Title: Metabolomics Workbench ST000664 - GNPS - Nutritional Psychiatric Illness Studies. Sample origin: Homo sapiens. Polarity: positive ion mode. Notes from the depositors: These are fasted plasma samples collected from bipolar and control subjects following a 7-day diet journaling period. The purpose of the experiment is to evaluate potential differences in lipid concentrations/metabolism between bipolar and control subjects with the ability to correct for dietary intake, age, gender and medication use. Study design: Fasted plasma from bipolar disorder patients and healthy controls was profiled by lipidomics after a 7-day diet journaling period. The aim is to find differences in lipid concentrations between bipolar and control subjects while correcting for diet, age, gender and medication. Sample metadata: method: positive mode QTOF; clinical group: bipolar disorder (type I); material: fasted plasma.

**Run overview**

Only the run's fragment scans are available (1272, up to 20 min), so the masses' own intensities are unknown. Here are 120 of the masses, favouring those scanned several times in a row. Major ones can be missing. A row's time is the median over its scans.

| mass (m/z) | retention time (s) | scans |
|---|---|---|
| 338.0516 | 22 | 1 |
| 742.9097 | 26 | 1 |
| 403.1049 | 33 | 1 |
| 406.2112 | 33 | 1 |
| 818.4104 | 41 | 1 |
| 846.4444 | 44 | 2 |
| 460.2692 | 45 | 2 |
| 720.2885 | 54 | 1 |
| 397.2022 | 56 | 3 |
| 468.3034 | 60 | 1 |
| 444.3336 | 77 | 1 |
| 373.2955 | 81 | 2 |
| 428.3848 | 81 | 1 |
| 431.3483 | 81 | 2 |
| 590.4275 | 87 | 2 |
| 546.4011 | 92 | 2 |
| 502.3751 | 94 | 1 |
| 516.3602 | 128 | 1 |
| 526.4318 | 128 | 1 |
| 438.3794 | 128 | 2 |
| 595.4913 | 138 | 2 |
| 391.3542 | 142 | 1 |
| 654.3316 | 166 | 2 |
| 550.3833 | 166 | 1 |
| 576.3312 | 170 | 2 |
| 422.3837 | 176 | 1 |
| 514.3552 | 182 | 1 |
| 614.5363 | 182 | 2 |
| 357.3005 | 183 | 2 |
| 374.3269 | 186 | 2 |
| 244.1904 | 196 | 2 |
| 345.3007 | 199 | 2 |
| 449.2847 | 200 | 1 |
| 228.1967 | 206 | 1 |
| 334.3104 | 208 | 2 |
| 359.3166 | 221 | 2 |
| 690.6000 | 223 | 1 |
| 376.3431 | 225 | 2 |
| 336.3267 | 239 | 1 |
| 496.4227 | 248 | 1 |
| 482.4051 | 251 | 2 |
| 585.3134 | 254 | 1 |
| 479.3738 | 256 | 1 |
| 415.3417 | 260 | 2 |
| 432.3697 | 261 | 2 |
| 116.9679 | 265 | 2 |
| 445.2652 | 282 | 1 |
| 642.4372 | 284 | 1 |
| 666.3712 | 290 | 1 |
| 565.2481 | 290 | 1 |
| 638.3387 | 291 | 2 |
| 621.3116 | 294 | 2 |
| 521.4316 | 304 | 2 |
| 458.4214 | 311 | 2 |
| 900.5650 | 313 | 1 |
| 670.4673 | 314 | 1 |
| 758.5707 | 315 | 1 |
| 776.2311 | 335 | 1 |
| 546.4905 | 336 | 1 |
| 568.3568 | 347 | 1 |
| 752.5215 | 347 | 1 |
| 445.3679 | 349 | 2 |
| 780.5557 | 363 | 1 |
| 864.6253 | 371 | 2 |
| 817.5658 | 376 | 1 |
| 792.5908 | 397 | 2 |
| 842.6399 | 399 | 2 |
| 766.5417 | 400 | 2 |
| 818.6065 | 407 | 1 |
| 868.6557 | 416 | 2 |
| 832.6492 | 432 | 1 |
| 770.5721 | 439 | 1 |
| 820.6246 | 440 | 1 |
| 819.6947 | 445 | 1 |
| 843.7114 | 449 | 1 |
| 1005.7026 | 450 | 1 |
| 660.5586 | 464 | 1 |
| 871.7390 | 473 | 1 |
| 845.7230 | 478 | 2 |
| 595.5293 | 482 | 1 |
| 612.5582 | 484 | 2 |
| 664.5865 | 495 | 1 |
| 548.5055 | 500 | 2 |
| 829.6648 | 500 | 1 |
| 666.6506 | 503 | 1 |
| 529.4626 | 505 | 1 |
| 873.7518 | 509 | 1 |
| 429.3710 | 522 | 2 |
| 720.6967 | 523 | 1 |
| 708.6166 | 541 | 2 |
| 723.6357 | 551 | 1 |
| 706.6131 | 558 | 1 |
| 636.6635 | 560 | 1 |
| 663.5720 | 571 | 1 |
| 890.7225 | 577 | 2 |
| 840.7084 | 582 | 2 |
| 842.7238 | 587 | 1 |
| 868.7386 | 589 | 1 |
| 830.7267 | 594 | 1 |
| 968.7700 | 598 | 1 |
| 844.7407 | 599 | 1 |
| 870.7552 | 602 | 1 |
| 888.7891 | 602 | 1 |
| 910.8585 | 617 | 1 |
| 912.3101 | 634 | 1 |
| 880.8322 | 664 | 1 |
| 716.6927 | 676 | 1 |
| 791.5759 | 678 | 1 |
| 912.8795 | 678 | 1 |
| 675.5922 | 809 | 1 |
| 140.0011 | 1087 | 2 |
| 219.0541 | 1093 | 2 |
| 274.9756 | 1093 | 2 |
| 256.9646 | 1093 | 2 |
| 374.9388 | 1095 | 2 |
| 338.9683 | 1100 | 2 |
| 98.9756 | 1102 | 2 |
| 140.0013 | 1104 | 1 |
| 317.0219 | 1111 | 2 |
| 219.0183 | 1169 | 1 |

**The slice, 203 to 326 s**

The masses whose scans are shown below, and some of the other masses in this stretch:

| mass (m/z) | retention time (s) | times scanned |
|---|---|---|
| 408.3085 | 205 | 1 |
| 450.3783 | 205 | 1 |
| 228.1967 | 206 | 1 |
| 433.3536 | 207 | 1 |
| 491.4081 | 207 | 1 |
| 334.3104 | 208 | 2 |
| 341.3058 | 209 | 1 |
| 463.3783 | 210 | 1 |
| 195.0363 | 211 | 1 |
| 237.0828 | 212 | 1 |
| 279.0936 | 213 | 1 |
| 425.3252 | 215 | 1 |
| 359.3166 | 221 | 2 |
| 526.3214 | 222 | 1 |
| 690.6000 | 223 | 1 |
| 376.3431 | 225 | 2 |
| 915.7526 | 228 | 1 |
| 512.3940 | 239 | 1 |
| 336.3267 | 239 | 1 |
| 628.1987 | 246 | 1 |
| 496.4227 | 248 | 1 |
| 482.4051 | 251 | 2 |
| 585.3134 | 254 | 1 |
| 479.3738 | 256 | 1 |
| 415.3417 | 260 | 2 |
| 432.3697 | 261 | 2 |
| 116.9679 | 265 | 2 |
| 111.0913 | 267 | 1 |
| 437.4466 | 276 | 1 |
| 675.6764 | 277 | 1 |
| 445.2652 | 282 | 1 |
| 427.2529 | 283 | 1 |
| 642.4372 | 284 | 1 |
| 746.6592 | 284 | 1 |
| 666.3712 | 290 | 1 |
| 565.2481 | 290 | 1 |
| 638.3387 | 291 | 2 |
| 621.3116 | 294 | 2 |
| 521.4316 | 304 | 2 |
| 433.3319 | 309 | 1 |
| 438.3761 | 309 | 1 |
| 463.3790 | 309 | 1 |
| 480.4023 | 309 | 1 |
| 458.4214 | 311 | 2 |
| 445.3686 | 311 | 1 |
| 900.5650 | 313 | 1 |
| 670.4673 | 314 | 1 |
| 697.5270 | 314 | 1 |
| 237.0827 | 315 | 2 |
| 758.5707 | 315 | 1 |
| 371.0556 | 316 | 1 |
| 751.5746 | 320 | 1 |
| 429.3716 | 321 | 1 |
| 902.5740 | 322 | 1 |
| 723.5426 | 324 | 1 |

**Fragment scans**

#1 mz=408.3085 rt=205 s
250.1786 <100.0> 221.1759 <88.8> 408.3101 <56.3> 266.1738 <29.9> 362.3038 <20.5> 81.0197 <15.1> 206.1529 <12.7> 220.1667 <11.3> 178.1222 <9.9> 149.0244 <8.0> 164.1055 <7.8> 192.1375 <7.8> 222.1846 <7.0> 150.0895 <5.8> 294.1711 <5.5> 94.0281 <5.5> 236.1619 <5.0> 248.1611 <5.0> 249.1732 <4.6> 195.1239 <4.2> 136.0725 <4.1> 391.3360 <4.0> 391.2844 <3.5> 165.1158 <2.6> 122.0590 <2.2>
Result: Ion formula probably C24H42NO4+. A better scan would help confirm this.
Fragment ions: 149.0244 C8H5O3+ | 178.1222 C11H16NO+ | 192.1375 C12H18NO+ | 206.1529 C13H20NO+ | 221.1759 C11H25O4+ (C13H17N lost) | 222.1846 C14H24NO+ (C10H18O3 lost) | 266.1738 C15H24NO3+ (C9H18O lost) | 294.1711 C16H24NO4+ (C8H18 lost) | 362.3038 C23H40NO2+ (CH2O2 lost) | 408.3101 C24H42NO4+ precursor

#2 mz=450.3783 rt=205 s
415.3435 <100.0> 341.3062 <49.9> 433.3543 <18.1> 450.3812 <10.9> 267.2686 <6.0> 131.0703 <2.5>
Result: [M+NH4]+ of C24H48O6; a weak lead is 3-(2,3-Dihydroxypropoxy)-2-hydroxypropyl stearate, CCCCCCCCCCCCCCCCCC(=O)OCC(O)COCC(O)CO or something close to it.
Fragment ions: 341.3062 C21H41O3+ | 415.3435 C24H47O5+ (H2O + NH3 lost) | 433.3543 C24H49O6+ (NH3 lost) | 450.3812 C24H52NO6+ precursor

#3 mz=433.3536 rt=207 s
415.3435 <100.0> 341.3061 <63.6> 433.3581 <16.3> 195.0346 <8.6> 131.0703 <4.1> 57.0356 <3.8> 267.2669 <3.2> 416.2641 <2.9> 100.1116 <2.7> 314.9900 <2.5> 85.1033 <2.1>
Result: Elutes with scan 2, and the two masses fit one molecule, C24H48O6, as [M+NH4]+ there and [M+H]+ here. [M+H]+ of C24H48O6; a weak lead is 3-(2,3-Dihydroxypropoxy)-2-hydroxypropyl stearate, CCCCCCCCCCCCCCCCCC(=O)OCC(O)COCC(O)CO or something close to it. Likely class: Glycerolipids.
Fragment ions: 131.0703 C6H11O3+ | 341.3061 C21H41O3+ (C3H8O3 lost) | 415.3435 C24H47O5+ (H2O lost) | 433.3581 C24H49O6+ precursor

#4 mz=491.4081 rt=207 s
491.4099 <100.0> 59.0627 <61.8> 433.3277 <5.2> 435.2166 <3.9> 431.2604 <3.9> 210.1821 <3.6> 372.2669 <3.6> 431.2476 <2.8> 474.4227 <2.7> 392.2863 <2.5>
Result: Ion formula probably C26H55N2O6+. Another ion of the same compound would help confirm this.

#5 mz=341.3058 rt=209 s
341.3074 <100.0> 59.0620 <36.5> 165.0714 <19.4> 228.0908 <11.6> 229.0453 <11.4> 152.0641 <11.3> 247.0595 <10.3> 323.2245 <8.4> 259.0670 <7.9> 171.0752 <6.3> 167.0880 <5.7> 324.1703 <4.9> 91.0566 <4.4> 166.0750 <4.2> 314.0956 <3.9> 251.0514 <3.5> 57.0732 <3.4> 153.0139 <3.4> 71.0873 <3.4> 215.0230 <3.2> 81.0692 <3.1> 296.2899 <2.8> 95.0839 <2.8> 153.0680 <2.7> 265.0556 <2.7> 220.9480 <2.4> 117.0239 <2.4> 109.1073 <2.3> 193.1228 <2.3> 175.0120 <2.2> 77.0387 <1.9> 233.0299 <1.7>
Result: Ion formula probably C21H41O3+. Another ion of the same compound would help confirm this.

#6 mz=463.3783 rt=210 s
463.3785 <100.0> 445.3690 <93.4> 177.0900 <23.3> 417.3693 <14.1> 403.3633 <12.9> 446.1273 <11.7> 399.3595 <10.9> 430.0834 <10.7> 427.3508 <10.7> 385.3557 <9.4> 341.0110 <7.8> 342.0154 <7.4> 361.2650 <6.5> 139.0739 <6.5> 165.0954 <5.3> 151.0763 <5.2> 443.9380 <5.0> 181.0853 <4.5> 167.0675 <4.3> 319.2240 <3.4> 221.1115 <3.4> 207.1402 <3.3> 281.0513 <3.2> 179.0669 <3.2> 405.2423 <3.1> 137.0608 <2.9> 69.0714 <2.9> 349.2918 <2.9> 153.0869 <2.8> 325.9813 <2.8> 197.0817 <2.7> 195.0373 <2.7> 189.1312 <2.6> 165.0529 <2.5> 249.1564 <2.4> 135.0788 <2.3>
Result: Composition C29H51O4+; not identified further. A better scan would help confirm this.

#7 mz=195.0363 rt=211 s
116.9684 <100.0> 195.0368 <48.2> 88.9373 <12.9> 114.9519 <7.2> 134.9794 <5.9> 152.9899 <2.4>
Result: Likely inorganic or metal-containing ion.

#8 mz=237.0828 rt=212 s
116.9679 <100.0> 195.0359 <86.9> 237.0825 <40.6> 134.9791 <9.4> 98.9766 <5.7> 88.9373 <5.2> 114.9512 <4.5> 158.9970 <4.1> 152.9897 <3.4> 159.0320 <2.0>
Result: Likely inorganic or metal-containing ion.

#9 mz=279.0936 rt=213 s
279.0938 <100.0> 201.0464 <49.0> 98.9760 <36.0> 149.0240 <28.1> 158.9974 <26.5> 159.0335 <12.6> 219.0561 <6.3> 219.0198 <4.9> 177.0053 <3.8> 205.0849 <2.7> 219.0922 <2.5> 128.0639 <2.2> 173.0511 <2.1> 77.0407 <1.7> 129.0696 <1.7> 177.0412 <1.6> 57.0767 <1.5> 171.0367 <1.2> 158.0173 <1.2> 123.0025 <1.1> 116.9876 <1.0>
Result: [M+H]+ of C18H15OP: Triphenylphosphine oxide, O=P(c1ccccc1)(c1ccccc1)c1ccccc1, or an isomer much like it.

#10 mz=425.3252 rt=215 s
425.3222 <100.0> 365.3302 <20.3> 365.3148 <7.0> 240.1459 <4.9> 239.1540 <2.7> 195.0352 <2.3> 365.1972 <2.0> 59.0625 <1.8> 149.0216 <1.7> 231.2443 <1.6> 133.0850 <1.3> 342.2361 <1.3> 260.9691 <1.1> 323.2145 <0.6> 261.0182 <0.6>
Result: Composition C23H46NaO5+; not identified further. Another ion of the same compound would help confirm this.

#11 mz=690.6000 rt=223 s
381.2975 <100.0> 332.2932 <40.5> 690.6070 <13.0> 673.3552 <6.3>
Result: Ion formula probably C41H81NNaO5+. Another ion of the same compound would help confirm this.
Fragment ions: 381.2975 C21H42NaO4+ | 690.6070 C41H81NNaO5+ precursor

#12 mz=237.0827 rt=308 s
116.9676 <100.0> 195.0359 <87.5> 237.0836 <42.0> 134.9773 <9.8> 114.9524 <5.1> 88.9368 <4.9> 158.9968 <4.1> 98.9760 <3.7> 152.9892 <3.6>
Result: Likely inorganic or metal-containing ion.

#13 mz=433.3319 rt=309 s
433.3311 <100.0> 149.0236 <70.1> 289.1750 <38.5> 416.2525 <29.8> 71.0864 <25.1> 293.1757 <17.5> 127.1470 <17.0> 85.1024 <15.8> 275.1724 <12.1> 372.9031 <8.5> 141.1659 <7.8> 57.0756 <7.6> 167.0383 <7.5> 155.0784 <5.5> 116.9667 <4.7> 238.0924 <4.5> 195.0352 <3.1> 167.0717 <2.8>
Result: Composition C27H45O4+; not identified further. A better scan would help confirm this.

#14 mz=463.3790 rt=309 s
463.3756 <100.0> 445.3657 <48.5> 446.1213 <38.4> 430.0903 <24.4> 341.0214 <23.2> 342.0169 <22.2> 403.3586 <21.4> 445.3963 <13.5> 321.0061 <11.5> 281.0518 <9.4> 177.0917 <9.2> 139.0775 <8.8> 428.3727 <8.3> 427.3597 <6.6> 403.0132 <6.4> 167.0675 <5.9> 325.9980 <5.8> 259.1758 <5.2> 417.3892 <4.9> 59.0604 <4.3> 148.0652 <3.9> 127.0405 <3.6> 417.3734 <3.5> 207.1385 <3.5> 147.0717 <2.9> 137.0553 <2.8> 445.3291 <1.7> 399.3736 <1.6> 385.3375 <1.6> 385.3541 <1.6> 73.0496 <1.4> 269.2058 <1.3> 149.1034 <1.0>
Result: Ion formula probably C29H51O4+. A better scan would help confirm this.

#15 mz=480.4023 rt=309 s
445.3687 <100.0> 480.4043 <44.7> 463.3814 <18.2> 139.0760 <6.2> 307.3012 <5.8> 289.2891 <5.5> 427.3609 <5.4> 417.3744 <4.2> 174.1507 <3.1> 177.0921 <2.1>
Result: C27H55NNaO4+; most likely C27H55NO4 as [M+Na]+. No structure assigned. Likely class: Fatty Acyls. Another ion of the same compound would help confirm this.
Fragment ions: 139.0760 C8H11O2+ | 307.3012 C21H39O+ | 480.4043 C27H55NNaO4+ precursor

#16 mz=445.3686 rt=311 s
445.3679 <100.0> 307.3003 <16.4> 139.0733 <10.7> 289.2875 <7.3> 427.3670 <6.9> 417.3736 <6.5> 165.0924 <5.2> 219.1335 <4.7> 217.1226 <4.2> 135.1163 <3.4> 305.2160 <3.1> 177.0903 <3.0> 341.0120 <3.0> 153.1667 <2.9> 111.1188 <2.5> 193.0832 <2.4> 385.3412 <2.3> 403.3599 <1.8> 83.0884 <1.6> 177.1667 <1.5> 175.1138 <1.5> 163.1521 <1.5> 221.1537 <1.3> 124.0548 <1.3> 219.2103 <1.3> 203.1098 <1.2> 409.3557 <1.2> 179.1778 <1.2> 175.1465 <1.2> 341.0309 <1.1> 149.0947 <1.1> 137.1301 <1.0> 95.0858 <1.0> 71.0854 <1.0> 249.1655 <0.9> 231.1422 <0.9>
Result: Ion formula probably C29H49O3+.
Fragment ions: 71.0854 C5H11+ | 95.0858 C7H11+ | 135.1163 C10H15+ | 165.0924 C10H13O2+ | 177.0903 C11H13O2+ | 217.1226 C14H17O2+ | 219.2103 C16H27+ | 221.1537 C14H21O2+ | 289.2875 C21H37+ (C8H12O3 lost) | 307.3003 C21H39O+ (C8H10O2 lost) | 403.3599 C27H47O2+ (C2H2O lost) | 417.3736 C28H49O2+ (CO lost) | 445.3679 C29H49O3+ precursor

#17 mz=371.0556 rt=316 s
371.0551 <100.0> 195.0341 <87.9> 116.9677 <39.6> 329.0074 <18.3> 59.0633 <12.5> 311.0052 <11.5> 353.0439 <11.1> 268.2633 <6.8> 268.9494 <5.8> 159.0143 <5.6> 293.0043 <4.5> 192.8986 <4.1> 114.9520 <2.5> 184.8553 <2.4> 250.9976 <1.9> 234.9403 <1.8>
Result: Likely metal adduct ion.

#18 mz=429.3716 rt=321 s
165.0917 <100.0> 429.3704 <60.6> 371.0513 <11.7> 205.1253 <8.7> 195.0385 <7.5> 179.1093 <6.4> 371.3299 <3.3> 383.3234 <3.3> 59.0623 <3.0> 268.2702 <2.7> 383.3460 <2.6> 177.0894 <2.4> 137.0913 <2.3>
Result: Composition C29H49O2+; not identified further. A better scan would help confirm this.
Fragment ions: 165.0917 C10H13O2+ | 429.3704 C29H49O2+ precursor

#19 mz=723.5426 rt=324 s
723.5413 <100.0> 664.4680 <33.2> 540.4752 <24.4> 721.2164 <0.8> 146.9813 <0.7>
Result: Tentatively the lipid SM 34:2;O2 (C39H77N2O6P, [M+Na]+).
Fragment ions: 664.4680 C36H68NNaO6P+ (C3H9N lost) | 723.5413 C39H77N2NaO6P+ precursor

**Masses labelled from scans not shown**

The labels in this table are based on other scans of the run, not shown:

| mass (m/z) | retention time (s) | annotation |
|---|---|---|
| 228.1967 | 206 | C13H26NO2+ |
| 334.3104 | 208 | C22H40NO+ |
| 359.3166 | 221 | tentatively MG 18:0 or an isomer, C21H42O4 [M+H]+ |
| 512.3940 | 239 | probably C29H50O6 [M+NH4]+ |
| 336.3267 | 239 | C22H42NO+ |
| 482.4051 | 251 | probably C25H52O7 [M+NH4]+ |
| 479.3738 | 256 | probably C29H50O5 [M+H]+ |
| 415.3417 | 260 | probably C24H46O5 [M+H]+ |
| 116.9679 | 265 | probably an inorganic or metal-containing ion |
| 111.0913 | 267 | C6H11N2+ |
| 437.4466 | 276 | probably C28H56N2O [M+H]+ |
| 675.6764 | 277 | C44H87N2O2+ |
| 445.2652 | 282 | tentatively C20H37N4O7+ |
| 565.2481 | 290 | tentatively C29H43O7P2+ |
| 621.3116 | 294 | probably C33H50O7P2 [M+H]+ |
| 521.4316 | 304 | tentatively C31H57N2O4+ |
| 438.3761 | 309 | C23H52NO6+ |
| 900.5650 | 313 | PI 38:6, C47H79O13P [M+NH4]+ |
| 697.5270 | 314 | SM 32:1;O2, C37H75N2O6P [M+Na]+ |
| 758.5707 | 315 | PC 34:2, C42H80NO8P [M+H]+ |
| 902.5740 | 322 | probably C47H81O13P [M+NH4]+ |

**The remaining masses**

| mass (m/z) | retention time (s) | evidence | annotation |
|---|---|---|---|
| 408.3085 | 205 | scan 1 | tentatively C24H42NO4+ |
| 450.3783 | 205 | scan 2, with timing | probably [M+NH4]+ of the molecule that gives 433.3536 (C24H48O6), usually a lab contaminant |
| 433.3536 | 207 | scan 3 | tentatively 3-(2,3-Dihydroxypropoxy)-2-hydroxypropyl stearate or an isomer, C24H48O6 [M+H]+, usually a lab contaminant |
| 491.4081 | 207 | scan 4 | tentatively C26H55N2O6+ |
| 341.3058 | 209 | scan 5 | tentatively C21H41O3+ |
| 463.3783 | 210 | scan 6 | probably C29H51O4+ |
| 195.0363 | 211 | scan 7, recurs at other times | probably an inorganic or metal-containing ion (perhaps background, or a peak's tail) |
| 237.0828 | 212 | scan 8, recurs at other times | probably an inorganic or metal-containing ion (perhaps background, or a peak's tail) |
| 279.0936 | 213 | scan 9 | likely Triphenylphosphine oxide or an isomer, C18H15OP [M+H]+, usually a lab contaminant |
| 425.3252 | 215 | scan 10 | probably C23H46NaO5+ |
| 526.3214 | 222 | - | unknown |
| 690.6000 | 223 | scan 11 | tentatively C41H81NNaO5+ |
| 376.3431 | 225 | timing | probably [M+NH4]+ of the molecule that gives 359.3166 (tentatively MG 18:0 or an isomer) |
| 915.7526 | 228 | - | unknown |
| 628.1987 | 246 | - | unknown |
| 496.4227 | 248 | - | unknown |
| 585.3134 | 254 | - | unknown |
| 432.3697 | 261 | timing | probably [M+NH4]+ of the molecule that gives 415.3417 (C24H46O5) |
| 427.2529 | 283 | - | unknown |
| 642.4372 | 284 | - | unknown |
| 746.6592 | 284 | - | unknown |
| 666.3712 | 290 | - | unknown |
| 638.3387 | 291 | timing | probably [M+NH4]+ of the molecule that gives 621.3116 (C33H50O7P2) |
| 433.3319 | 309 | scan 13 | probably C27H45O4+ |
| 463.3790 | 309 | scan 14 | tentatively C29H51O4+ |
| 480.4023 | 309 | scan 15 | probably C27H55NO4 [M+Na]+ |
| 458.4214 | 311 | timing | probably [M+H]+ of the molecule that gives 480.4023 (C27H55NO4) |
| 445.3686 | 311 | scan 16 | tentatively C29H49O3+ |
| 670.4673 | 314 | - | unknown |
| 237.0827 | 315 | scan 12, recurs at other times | probably an inorganic or metal-containing ion (perhaps background, or a peak's tail) |
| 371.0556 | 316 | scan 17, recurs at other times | probably a metal adduct ion (perhaps background, or a peak's tail) |
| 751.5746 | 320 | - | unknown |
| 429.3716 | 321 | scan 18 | probably C29H49O2+ |
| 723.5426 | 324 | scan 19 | tentatively SM 34:2;O2, C39H77N2O6P [M+Na]+ |

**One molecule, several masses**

- At 207 s, 2 masses probably come from one molecule, tentatively 3-(2,3-Dihydroxypropoxy)-2-hydroxypropyl stearate or an isomer (C24H48O6), usually a lab contaminant: 433.3536 [M+H]+ and 450.3783 [M+NH4]+.
- At 221 s, 2 masses probably come from one molecule, tentatively MG 18:0 or an isomer (C21H42O4): 359.3166 [M+H]+ and 376.3431 [M+NH4]+.
- At 260 s, 2 masses probably come from one molecule, C24H46O5: 415.3417 [M+H]+ and 432.3697 [M+NH4]+.
- At 294 s, 2 masses probably come from one molecule, C33H50O7P2: 621.3116 [M+H]+ and 638.3387 [M+NH4]+.
- At 309 s, 2 masses probably come from one molecule, C27H55NO4: 480.4023 [M+Na]+ and 458.4214 [M+H]+.